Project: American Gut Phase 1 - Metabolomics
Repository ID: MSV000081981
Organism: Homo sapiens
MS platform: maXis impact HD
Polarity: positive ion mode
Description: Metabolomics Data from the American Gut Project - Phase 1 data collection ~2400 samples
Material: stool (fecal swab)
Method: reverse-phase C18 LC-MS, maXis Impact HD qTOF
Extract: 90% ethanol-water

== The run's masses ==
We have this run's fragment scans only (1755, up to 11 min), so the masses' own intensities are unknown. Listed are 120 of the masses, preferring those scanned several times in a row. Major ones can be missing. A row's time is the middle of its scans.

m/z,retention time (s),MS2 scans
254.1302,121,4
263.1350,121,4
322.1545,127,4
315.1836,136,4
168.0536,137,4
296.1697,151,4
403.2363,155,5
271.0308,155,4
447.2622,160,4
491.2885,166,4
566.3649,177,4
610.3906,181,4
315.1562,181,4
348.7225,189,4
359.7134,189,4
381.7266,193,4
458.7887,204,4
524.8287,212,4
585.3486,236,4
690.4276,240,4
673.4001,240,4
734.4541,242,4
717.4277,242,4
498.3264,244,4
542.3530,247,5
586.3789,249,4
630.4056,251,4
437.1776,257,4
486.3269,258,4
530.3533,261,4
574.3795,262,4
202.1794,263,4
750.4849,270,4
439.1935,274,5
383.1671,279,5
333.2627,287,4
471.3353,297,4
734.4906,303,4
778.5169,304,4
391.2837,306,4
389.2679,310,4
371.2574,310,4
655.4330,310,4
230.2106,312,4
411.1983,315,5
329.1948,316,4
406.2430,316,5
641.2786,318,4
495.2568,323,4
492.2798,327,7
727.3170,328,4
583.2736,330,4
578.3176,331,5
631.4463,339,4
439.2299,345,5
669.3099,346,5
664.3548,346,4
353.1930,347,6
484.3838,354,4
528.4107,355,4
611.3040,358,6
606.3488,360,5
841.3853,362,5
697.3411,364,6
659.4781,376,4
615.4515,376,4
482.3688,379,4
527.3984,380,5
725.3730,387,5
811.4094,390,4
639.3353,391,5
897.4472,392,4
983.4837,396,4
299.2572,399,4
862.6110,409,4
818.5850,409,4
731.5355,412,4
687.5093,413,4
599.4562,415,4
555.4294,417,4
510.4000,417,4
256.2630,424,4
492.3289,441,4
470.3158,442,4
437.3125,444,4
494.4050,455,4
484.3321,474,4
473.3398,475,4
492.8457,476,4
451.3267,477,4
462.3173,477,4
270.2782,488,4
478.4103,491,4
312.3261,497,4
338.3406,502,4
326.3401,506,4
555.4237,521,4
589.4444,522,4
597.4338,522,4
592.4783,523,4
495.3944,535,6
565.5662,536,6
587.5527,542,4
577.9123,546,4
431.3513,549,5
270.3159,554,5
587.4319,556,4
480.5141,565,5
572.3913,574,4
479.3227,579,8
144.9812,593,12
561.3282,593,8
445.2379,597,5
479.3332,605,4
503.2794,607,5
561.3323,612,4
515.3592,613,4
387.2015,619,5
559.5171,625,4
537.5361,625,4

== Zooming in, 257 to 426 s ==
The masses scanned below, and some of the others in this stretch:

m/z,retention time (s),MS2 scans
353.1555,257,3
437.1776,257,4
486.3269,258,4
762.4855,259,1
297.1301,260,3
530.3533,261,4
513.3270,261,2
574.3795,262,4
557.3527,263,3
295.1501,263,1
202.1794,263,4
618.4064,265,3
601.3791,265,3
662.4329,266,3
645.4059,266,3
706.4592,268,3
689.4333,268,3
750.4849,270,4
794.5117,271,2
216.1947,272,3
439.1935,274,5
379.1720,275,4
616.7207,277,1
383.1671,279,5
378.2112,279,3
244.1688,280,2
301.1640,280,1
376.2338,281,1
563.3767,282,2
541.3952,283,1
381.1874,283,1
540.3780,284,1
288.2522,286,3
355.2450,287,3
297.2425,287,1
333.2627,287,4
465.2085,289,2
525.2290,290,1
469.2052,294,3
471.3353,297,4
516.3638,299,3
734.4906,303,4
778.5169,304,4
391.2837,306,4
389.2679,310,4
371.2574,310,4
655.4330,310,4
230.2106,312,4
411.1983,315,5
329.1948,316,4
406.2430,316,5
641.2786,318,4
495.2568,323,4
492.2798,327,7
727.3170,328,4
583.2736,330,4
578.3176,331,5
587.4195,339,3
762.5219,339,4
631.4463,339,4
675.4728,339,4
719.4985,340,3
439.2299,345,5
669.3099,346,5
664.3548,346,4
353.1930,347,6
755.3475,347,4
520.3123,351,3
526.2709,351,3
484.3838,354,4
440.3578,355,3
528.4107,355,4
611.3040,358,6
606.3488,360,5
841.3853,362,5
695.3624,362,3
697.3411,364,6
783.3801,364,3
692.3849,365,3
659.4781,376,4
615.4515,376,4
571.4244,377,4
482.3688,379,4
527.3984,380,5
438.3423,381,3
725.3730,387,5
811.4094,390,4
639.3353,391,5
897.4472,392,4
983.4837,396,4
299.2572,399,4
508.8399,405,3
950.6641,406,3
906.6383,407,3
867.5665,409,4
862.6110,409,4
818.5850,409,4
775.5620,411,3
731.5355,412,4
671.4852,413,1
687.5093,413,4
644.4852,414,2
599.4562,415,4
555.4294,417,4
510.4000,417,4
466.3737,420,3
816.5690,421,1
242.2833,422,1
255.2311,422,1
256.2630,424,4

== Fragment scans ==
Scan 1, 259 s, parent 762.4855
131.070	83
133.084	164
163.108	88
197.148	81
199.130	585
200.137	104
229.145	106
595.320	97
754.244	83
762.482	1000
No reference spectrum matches. Formula: undetermined. By mass alone: 131.070 C6H11O3+.

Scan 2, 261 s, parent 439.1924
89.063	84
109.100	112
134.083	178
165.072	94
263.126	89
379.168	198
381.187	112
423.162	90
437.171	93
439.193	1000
Tentative composition C20H32NaO9+. A better scan would help confirm this.

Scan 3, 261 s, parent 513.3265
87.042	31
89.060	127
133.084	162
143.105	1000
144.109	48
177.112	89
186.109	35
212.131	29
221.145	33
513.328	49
Tentative composition C24H49O11+. A better scan would help confirm this. Some main peaks are unassigned, so the spectrum may be mixed.

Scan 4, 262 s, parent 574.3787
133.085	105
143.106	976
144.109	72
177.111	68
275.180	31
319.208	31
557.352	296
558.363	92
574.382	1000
[M+NH4]+ of C26H52O12; best candidate, uncertain: CCCCCC(=O)OCCOCCOCCOCCOCCOCCOCCOCCOCCOCCO. Class: Fatty Acyls.
Peaks:
  133.085: C6H13O3+
  143.106: C8H15O2+
  557.352: C26H53O12+ loss of NH3
  574.382: precursor
Structure candidates for C26H52O12 [M+NH4]+, most likely first:
  CCCCCC(=O)OCCOCCOCCOCCOCCOCCOCCOCCOCCOCCO, p=0.70
  CCC(C)(C)C(=O)OCCOCCOCCOCCOCCOCCOCCOCCOCCOCCO, p=0.04
  none of these, p=0.26

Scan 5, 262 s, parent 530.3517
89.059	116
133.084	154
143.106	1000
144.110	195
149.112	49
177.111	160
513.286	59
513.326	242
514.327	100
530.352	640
Ion C24H52NO11+, likely [M+NH4]+ of C24H48O11; structure open. A better scan would help confirm this.
Peaks:
  89.059: C4H9O2+
  143.106: C8H15O2+
  513.326: C24H49O11+ loss of NH3
  530.352: precursor
Structure candidates for C24H48O11 [M+NH4]+, most likely first:
  CCCCCC(=O)OCCOCCOCCOCCOCCOCCOCCOCCOCCO, p=0.39
  CCC(C)CC(=O)OCCOCCOCCOCCOCCOCCOCCOCCOCCO (in silico), p=0.06
  none of these, p=0.55

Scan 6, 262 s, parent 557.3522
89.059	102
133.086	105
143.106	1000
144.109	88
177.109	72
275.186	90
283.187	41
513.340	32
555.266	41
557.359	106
Comes out with scan 4, and together they fit one molecule, C26H52O12, as [M+NH4]+ there and [M+H]+ here. The ion is then C26H53O12+.
Peaks:
  89.059: C4H9O2+
  133.086: C6H13O3+
  143.106: C8H15O2+
  275.186: C14H27O5+

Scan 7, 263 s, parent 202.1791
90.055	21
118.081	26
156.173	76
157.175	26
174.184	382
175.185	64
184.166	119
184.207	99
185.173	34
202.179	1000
Ion C11H24NO2+, likely [M+H]+ of C11H23NO2; structure open. A better scan would help confirm this.
Peaks:
  90.055: C3H8NO2+
  174.184: C10H24NO+ loss of CO
  202.179: precursor

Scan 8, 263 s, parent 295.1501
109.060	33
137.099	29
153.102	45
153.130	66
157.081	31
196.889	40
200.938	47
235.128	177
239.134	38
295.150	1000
Tentative composition C14H24NaO5+. A better scan would help confirm this.

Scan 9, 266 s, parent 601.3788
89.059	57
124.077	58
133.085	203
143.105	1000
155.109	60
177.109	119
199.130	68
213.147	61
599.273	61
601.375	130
Tentative composition C28H57O13+. A better scan would help confirm this. Some main peaks are unassigned, so the spectrum may be mixed.

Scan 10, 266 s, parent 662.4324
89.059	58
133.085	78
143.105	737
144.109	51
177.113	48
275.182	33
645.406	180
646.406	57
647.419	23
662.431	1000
Composition C30H64NO14+; not identified further. A better scan would help confirm this.

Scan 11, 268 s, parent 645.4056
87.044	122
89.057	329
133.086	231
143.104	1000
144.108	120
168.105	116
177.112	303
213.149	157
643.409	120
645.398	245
Composition C30H61O14+; not identified further. Some main peaks are unassigned, so the spectrum may be mixed.

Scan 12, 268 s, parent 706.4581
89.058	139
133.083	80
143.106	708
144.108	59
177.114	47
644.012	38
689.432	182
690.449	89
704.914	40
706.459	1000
Tentative composition C32H68NO15+.
Peaks:
  143.106: C8H15O2+
  689.432: C32H65O15+ loss of NH3
  706.459: precursor

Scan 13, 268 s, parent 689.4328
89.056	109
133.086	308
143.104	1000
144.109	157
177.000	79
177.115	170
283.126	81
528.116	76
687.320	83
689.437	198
Tentative composition C32H65O15+. This ion alone may not settle the call. Some main peaks are unassigned, so the spectrum may be mixed.

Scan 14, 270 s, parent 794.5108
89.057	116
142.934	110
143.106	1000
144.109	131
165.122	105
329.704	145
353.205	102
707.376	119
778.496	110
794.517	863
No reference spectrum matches. Formula: undetermined. By mass alone: 165.122 C6H17N2O3+.

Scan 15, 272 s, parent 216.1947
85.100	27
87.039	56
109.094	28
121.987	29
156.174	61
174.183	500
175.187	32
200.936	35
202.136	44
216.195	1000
Composition C12H26NO2+; not identified further. A better scan would help confirm this.

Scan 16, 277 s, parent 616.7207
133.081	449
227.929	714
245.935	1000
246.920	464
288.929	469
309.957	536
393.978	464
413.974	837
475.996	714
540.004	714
Likely inorganic or metal-containing ion.

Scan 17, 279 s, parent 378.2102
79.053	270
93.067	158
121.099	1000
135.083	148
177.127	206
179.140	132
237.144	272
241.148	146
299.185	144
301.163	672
Composition C17H32NO8+; not identified further. A better scan would help confirm this.

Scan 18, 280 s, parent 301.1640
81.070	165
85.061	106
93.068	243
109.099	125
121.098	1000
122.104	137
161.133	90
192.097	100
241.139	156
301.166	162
Composition C15H25O6+; not identified further. A better scan would help confirm this. Some main peaks are unassigned, so the spectrum may be mixed.

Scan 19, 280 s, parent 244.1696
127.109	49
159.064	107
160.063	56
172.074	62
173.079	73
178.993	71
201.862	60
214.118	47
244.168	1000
Tentative composition C16H22NO+.

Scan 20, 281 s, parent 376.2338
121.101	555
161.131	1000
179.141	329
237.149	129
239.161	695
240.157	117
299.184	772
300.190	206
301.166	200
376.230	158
Ion C18H34NO7+, likely [M+NH4]+ of C18H30O7; structure open. A better scan would help confirm this.
Peaks:
  121.101: C9H13+
  161.131: C12H17+
  299.184: C16H27O5+ loss of C2H7NO2
  376.230: precursor

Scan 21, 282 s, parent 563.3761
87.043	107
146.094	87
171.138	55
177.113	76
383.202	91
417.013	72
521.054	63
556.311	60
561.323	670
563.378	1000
Composition C27H56NaO10+; not identified further. This ion alone may not settle the call.

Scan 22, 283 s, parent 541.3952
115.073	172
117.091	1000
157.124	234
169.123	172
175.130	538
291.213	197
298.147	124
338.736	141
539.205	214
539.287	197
[M+H]+ of C27H56O10, probably PPG (9), CC(O)COC(C)COC(C)COC(C)COC(C)COC(C)COC(C)COC(C)COC(C)CO.

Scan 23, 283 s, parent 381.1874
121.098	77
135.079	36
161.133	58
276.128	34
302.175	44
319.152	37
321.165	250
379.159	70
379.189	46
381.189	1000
Comes out with scan 20, and together they fit one molecule, C18H30O7, as [M+NH4]+ there and [M+Na]+ here. So this ion is probably C18H30NaO7+.

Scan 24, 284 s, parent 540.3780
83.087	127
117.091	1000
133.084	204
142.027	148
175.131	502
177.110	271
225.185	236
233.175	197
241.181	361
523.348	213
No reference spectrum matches. Formula: undetermined. By mass alone: 117.091 C6H13O2+.

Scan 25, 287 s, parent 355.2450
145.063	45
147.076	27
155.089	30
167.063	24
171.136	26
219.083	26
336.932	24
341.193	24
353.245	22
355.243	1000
Tentative composition C18H36NaO5+. This ion alone may not settle the call.

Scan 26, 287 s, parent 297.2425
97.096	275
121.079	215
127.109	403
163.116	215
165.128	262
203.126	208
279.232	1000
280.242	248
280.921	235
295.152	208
A weak lead: FA 18:2;O, C18H32O3, [M+H]+.

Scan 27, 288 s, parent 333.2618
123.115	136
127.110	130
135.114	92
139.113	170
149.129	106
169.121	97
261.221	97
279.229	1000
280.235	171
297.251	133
Composition C18H37O5+; not identified further. A better scan would help confirm this.

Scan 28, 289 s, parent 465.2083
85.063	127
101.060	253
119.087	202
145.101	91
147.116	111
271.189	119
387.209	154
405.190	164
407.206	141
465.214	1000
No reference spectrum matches. Formula: undetermined. By mass alone: 145.101 C11H13+, 101.060 C5H9O2+.

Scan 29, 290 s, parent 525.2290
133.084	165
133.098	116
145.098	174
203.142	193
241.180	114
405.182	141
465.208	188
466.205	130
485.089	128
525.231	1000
Tentative composition C24H38NaO11+. A better scan would help confirm this.

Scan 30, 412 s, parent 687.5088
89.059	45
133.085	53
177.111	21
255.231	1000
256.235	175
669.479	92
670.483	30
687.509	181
Ion C35H73O12+, likely [M+H]+ of C35H72O12; structure open. Class: Organooxygen compounds. What was isolated is the M+2 isotope of that ion.

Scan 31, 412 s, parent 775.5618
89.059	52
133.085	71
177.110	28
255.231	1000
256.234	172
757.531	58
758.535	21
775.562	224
Tentative composition C39H81O14+. What was isolated is the M+2 isotope of that ion.

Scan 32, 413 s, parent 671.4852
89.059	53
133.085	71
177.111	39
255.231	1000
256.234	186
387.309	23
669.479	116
Tentative composition C36H72KO8+.
Peaks:
  255.231: C16H31O2+
Structure candidates for C36H72O8 [M+K]+, most likely first:
  CCCCCCCCCCCCCC(=O)OCCOCCOCCOCCOCCOCCOCCCCCCCCCC (in silico), p=0.17
  none of these, p=0.83

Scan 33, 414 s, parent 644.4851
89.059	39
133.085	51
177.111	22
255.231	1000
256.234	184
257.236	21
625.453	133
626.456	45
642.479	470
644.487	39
Tentative composition C34H71KNO7+. This ion alone may not settle the call.
Peaks:
  255.231: C16H31O2+

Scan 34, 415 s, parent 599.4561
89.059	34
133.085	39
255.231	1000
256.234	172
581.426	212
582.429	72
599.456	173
Tentative composition C31H65O10+. What was isolated is the M+2 isotope of that ion.

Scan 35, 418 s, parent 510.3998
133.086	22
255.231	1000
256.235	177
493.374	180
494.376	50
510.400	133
Tentatively CCCCCCCCCCCCCC(=O)OCCOCCOCCOCCOCCOCCO or a related isomer (C26H52O8, [M+NH4]+).
Peaks:
  255.231: C16H31O2+
  493.374: C26H53O8+ loss of NH3
  510.400: precursor

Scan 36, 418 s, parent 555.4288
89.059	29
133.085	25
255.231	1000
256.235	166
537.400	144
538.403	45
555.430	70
Tentative composition C29H61O9+. What was isolated is the M+2 isotope of that ion.

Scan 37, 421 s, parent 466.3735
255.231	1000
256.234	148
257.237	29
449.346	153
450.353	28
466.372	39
Tentatively CCCCCCCCCCCCCC(=O)OCCOCCOCCOCCOCCO or a related isomer (C24H48O7, [M+NH4]+).
Peaks:
  255.231: C16H31O2+
  449.346: C24H49O7+ loss of NH3
  466.372: precursor

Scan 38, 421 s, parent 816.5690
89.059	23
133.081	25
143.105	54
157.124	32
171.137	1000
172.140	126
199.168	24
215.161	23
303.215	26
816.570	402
Ion C40H82NO15+, likely [M+NH4]+ of C40H78O15; structure open. This ion alone may not settle the call.
Peaks:
  171.137: C10H19O2+
  816.570: precursor

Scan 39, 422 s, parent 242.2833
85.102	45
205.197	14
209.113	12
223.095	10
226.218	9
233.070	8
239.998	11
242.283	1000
Composition C16H36N+; not identified further.

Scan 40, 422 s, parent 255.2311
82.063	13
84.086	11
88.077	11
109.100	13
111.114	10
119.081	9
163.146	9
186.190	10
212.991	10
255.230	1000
Tentative composition C16H31O2+. A better scan would help confirm this.

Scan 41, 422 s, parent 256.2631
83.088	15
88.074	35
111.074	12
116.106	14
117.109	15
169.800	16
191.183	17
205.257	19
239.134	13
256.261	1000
Composition C16H34NO+; not identified further. A better scan would help confirm this.

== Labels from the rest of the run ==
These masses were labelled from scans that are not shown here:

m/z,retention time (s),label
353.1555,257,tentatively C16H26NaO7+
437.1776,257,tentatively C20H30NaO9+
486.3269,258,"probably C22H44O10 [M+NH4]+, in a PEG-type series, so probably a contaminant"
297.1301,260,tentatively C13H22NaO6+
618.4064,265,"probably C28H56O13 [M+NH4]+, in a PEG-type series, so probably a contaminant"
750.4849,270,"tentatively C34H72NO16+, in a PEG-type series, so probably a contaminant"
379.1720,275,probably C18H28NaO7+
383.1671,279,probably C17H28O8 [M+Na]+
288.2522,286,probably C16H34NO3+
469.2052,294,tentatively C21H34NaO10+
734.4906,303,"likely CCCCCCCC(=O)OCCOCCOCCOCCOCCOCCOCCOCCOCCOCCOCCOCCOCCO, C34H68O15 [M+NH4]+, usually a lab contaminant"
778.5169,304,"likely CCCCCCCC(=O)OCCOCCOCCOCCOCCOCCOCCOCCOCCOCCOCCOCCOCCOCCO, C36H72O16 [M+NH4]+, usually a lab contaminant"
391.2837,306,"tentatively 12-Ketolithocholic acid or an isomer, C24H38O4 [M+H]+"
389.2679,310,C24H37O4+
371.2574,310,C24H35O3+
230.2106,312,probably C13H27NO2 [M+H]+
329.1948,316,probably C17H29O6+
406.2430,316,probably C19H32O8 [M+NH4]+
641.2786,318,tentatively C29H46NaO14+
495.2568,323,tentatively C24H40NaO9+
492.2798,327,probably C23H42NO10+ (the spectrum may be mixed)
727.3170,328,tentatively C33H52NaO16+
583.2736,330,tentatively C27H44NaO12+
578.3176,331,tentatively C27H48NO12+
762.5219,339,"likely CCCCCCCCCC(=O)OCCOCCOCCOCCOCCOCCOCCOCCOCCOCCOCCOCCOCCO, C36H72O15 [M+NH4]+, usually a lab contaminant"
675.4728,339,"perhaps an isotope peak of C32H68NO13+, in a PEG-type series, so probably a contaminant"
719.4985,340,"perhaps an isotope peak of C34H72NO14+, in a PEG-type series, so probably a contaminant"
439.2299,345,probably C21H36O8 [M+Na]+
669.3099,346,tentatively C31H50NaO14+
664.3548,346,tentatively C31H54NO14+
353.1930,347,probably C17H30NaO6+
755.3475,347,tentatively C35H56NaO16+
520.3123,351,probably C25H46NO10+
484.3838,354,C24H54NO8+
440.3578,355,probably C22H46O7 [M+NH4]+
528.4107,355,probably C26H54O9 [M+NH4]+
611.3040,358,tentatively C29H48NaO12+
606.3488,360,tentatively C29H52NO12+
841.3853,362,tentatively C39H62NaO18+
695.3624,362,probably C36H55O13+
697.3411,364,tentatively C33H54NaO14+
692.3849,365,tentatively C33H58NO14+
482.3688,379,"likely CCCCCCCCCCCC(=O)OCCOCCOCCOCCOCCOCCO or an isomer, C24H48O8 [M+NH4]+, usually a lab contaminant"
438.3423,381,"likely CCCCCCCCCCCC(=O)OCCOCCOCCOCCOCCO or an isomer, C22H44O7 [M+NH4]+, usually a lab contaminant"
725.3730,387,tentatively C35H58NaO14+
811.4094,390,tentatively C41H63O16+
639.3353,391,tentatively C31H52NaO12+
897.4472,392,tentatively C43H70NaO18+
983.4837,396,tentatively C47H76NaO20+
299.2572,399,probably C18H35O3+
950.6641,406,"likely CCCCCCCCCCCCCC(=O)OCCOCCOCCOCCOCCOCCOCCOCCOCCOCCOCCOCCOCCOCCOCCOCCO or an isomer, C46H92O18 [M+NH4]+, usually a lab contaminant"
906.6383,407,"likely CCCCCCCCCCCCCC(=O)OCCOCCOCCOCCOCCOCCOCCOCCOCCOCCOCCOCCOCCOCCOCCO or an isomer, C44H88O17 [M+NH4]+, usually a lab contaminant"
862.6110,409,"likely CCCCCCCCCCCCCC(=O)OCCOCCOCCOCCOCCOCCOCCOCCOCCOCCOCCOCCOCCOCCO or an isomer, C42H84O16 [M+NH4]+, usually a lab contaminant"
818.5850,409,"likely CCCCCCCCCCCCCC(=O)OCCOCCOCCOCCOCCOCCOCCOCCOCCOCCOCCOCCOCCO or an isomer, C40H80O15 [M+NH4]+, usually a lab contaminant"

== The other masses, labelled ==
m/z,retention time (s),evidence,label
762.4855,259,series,"probably an ethoxylated polymer, in a series 44.026 Da apart in neutral mass"
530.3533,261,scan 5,"probably C24H48O11 [M+NH4]+, in a PEG-type series, so probably a contaminant"
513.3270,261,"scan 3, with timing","probably [M+H]+ of the molecule that gives 530.3533 (C24H48O11), in a PEG-type series, so probably a contaminant"
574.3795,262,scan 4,"tentatively CCCCCC(=O)OCCOCCOCCOCCOCCOCCOCCOCCOCCOCCO, C26H52O12 [M+NH4]+, usually a lab contaminant"
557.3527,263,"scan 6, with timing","probably [M+H]+ of the molecule that gives 574.3795 (tentatively CCCCCC(=O)OCCOCCOCCOCCOCCOCCOCCOCCOCCOCCO), usually a lab contaminant"
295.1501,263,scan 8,tentatively C14H24NaO5+
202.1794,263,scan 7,probably C11H23NO2 [M+H]+
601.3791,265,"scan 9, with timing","probably [M+H]+ of the molecule that gives 618.4064 (C28H56O13), in a PEG-type series, so probably a contaminant"
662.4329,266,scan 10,"probably C30H64NO14+, in a PEG-type series, so probably a contaminant"
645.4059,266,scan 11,"probably C30H61O14+ (the spectrum may be mixed), in a PEG-type series, so probably a contaminant"
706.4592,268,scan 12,"tentatively C32H68NO15+, in a PEG-type series, so probably a contaminant"
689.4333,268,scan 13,"tentatively C32H65O15+ (the spectrum may be mixed), in a PEG-type series, so probably a contaminant"
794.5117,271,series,"probably an ethoxylated polymer, in a series 44.026 Da apart in neutral mass"
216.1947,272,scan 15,probably C12H26NO2+
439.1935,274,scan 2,tentatively C20H32NaO9+
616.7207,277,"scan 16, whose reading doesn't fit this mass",unknown
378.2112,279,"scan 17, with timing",probably [M+NH4]+ of the molecule that gives 383.1671 (C17H28O8)
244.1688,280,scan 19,tentatively C16H22NO+
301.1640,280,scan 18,probably C15H25O6+ (the spectrum may be mixed)
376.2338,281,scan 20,probably C18H30O7 [M+NH4]+
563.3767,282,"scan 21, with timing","probably [M+Na]+ of the molecule that gives 541.3952 (likely PPG (9)), usually a lab contaminant"
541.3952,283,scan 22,"likely PPG (9), C27H56O10 [M+H]+, usually a lab contaminant"
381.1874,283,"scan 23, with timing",probably [M+Na]+ of the molecule that gives 376.2338 (C18H30O7)
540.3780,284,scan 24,unknown
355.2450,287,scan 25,tentatively C18H36NaO5+
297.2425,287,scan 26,"tentatively FA 18:2;O, C18H32O3 [M+H]+"
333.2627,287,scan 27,probably C18H37O5+
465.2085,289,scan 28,unknown
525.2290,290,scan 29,tentatively C24H38NaO11+
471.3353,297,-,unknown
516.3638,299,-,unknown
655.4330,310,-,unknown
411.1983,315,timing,probably [M+Na]+ of the molecule that gives 406.2430 (C19H32O8)
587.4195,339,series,"probably an ethoxylated polymer, in a series 44.026 Da apart in neutral mass"
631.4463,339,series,"probably an ethoxylated polymer, in a series 44.026 Da apart in neutral mass"
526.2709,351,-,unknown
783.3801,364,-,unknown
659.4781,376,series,"probably an ethoxylated polymer, in a series 44.026 Da apart in neutral mass"
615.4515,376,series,"probably an ethoxylated polymer, in a series 44.026 Da apart in neutral mass"
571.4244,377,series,"probably an ethoxylated polymer, in a series 44.026 Da apart in neutral mass"
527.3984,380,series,"probably an ethoxylated polymer, in a series 44.026 Da apart in neutral mass"
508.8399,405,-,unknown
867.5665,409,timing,"probably [M+Na]+ of the molecule that gives 862.6110 (C42H84O16), usually a lab contaminant"
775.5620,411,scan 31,perhaps an isotope peak of C39H81O14+
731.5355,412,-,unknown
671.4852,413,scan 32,tentatively C36H72KO8+
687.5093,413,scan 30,perhaps an isotope peak of C35H73O12+
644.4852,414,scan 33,tentatively C34H71KNO7+
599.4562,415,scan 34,perhaps an isotope peak of C31H65O10+
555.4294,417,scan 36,perhaps an isotope peak of C29H61O9+
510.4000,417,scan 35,"tentatively CCCCCCCCCCCCCC(=O)OCCOCCOCCOCCOCCOCCO or an isomer, C26H52O8 [M+NH4]+, usually a lab contaminant"
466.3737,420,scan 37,"tentatively CCCCCCCCCCCCCC(=O)OCCOCCOCCOCCOCCO or an isomer, C24H48O7 [M+NH4]+, usually a lab contaminant"
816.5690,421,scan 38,probably C40H78O15 [M+NH4]+
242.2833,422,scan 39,probably C16H36N+
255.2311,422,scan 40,tentatively C16H31O2+
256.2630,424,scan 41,probably C16H34NO+

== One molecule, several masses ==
- At 261 s, 2 masses probably come from one molecule, C24H48O11, in a PEG-type series, so probably a contaminant: 530.3533 [M+NH4]+ and 513.3270 [M+H]+.
- At 262 s, 2 masses probably come from one molecule, tentatively CCCCCC(=O)OCCOCCOCCOCCOCCOCCOCCOCCOCCOCCO (C26H52O12), usually a lab contaminant: 574.3795 [M+NH4]+ and 557.3527 [M+H]+.
- At 265 s, 2 masses probably come from one molecule, C28H56O13, in a PEG-type series, so probably a contaminant: 618.4064 [M+NH4]+ and 601.3791 [M+H]+.
- At 279 s, 2 masses probably come from one molecule, C17H28O8: 383.1671 [M+Na]+ and 378.2112 [M+NH4]+.
- At 281 s, 2 masses probably come from one molecule, C18H30O7: 376.2338 [M+NH4]+ and 381.1874 [M+Na]+.
- At 283 s, 2 masses probably come from one molecule, likely PPG (9) (C27H56O10), usually a lab contaminant: 541.3952 [M+H]+ and 563.3767 [M+Na]+.
- At 316 s, 2 masses probably come from one molecule, C19H32O8: 406.2430 [M+NH4]+ and 411.1983 [M+Na]+.
- At 409 s, 2 masses probably come from one molecule, likely CCCCCCCCCCCCCC(=O)OCCOCCOCCOCCOCCOCCOCCOCCOCCOCCOCCOCCOCCOCCO or an isomer (C42H84O16), usually a lab contaminant: 862.6110 [M+NH4]+ and 867.5665 [M+Na]+.